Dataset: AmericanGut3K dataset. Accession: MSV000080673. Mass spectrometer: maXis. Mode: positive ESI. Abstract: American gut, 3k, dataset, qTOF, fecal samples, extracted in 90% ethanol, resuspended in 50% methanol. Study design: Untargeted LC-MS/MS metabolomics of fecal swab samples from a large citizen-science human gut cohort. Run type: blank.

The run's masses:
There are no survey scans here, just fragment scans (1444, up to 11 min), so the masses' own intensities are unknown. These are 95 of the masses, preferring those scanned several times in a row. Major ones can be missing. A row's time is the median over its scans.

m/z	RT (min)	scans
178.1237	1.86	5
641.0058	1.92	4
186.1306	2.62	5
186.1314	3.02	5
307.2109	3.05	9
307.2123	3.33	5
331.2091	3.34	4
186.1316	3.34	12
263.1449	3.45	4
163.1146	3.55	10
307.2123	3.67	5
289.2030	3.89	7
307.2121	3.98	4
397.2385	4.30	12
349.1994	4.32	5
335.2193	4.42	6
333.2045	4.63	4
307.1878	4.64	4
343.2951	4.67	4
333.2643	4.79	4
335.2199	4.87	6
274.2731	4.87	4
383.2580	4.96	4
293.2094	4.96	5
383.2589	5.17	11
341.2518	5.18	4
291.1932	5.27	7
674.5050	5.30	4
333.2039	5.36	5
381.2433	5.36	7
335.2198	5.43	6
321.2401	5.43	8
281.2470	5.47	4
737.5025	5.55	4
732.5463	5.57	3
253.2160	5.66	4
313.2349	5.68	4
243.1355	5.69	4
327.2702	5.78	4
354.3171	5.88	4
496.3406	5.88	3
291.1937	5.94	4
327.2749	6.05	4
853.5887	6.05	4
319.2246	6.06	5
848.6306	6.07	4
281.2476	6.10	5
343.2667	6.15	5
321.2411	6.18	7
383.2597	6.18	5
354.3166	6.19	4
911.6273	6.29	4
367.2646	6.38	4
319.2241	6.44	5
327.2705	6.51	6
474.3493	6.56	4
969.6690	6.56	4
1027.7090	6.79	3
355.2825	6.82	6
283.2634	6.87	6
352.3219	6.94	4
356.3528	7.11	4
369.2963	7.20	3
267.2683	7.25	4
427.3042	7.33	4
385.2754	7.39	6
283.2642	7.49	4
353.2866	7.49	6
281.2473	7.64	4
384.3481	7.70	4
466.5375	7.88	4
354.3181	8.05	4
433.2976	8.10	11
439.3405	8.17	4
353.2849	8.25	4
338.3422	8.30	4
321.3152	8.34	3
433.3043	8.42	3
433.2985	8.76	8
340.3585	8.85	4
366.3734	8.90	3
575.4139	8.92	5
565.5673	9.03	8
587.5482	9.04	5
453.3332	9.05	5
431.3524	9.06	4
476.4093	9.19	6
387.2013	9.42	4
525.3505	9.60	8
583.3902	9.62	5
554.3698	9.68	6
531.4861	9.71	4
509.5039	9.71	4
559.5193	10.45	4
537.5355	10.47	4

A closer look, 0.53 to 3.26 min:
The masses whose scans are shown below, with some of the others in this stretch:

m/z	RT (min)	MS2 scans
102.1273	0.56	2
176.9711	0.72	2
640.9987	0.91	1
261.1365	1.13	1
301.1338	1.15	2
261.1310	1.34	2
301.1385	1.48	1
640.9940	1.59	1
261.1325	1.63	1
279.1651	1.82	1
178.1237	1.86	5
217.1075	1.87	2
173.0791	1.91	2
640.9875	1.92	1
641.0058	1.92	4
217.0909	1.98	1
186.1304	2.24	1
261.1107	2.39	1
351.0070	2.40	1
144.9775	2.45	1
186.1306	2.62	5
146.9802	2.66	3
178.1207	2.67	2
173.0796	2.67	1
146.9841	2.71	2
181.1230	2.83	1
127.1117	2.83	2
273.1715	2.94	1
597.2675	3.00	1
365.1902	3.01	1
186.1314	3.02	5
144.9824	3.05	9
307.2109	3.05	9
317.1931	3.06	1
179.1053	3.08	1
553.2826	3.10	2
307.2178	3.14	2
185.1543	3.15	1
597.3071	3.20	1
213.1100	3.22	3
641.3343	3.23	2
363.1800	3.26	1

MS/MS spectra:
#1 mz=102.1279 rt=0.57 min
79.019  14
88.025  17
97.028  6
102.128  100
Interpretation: Best ion formula, uncertain: C6H16N+. A better scan would help confirm this.

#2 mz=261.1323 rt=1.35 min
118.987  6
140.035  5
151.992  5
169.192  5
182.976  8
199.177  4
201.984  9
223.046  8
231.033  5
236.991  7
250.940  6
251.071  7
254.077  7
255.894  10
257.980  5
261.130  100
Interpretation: Best ion formula, uncertain: C10H22NaO6+. This ion alone may not settle the call.

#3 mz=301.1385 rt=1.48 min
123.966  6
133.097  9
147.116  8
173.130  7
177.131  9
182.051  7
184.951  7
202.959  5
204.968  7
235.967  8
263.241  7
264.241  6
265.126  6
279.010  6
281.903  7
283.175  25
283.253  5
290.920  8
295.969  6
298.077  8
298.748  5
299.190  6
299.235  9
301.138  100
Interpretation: Best ion formula, uncertain: C13H21N2O6+. The call may need more than this one scan.

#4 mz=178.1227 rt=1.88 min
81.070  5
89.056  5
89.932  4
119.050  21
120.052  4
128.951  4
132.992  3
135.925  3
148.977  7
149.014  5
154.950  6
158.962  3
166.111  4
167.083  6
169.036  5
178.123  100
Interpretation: Best ion formula, uncertain: C11H16NO+.

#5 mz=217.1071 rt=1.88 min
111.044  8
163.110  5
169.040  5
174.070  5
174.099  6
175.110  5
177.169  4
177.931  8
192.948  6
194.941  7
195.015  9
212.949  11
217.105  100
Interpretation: Best ion formula, uncertain: C10H17O5+. This ion alone may not settle the call.

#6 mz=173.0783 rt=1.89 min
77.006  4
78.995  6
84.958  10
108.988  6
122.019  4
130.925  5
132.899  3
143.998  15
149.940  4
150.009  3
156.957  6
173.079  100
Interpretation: Best ion formula, uncertain: C6H14NaO4+. The call may need more than this one scan.

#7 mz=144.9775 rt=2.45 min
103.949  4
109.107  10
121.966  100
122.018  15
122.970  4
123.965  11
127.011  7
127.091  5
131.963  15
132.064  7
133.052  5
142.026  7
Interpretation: Reads as inorganic or metal-containing ion.

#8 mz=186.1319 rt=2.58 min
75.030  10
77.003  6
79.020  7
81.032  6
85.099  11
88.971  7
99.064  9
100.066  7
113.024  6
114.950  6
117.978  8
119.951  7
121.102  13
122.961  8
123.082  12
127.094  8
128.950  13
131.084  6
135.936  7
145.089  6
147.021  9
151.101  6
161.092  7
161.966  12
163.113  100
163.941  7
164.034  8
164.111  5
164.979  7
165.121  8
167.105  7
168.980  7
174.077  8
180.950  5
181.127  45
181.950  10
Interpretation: Unassigned.

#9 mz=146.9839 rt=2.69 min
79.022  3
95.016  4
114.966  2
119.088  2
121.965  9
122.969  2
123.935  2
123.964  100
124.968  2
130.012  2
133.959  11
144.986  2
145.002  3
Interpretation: Reads as inorganic or metal-containing ion.

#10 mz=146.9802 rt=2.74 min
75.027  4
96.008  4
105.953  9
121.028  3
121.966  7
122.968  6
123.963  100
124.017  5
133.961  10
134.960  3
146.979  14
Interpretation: Reads as inorganic or metal-containing ion.

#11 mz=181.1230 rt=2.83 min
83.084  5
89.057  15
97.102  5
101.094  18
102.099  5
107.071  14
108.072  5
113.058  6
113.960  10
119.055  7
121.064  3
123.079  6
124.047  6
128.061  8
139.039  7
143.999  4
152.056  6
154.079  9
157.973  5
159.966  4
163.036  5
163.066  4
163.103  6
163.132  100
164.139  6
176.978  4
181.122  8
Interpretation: Best ion formula, uncertain: C11H17O2+. A better scan would help confirm this. Much of the strong signal is not assigned to this ion.

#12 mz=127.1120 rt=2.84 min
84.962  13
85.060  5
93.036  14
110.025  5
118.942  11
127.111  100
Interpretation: Best ion formula, uncertain: C8H15O+.

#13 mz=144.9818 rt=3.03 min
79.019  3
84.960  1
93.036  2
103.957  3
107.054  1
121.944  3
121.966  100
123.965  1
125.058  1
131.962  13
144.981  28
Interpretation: Reads as inorganic or metal-containing ion. A better scan would help confirm this.

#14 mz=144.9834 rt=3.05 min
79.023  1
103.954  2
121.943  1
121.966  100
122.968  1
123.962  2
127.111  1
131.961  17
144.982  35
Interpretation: Reads as inorganic or metal-containing ion.

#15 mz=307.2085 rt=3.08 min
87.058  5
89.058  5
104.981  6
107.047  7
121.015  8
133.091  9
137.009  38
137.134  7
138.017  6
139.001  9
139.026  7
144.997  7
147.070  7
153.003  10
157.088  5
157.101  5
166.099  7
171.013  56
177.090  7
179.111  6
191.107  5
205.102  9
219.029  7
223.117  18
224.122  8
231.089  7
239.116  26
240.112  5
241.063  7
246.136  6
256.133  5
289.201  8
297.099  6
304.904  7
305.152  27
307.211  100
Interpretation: Not annotated.

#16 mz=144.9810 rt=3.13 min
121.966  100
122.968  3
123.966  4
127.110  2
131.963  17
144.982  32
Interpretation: Reads as inorganic or metal-containing ion.

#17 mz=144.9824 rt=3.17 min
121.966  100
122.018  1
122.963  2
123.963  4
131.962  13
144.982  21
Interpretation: Reads as inorganic or metal-containing ion.

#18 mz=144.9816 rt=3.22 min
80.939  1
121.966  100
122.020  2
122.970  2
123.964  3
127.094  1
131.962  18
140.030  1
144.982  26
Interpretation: Reads as inorganic or metal-containing ion.

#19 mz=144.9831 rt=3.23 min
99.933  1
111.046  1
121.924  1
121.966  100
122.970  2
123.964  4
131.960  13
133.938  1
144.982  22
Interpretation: Reads as inorganic or metal-containing ion.

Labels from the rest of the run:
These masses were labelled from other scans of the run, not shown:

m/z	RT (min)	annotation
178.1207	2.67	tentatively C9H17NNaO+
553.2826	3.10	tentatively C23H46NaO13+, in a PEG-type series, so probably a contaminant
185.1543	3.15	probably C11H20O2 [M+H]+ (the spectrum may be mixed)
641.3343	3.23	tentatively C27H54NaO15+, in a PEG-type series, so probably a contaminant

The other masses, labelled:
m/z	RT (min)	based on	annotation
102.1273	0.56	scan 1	tentatively C6H16N+
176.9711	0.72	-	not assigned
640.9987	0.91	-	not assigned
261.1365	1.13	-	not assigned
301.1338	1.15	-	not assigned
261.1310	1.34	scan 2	tentatively C10H22NaO6+
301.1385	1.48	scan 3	tentatively C13H21N2O6+
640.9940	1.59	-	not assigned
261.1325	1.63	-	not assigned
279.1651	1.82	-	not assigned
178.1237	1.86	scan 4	tentatively C11H16NO+
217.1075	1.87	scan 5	tentatively C10H17O5+
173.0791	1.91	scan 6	tentatively C6H14NaO4+
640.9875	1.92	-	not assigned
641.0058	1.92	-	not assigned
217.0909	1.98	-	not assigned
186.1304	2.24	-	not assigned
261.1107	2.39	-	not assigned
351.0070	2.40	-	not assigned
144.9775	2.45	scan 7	probably an inorganic or metal-containing ion
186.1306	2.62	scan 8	not assigned
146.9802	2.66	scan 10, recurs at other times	probably an inorganic or metal-containing ion (perhaps background, or a peak's tail)
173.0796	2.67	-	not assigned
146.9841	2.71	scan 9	probably an inorganic or metal-containing ion
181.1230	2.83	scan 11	tentatively C11H17O2+ (the spectrum may be mixed)
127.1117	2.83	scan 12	tentatively C8H15O+
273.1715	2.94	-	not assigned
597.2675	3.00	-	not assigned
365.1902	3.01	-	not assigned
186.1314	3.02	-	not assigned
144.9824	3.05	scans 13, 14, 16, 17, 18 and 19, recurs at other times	probably an inorganic or metal-containing ion (perhaps background, or a peak's tail)
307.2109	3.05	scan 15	not assigned
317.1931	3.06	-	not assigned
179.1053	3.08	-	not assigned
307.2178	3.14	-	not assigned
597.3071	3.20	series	probably an ethoxylated polymer, one of a series 44.026 Da apart in neutral mass
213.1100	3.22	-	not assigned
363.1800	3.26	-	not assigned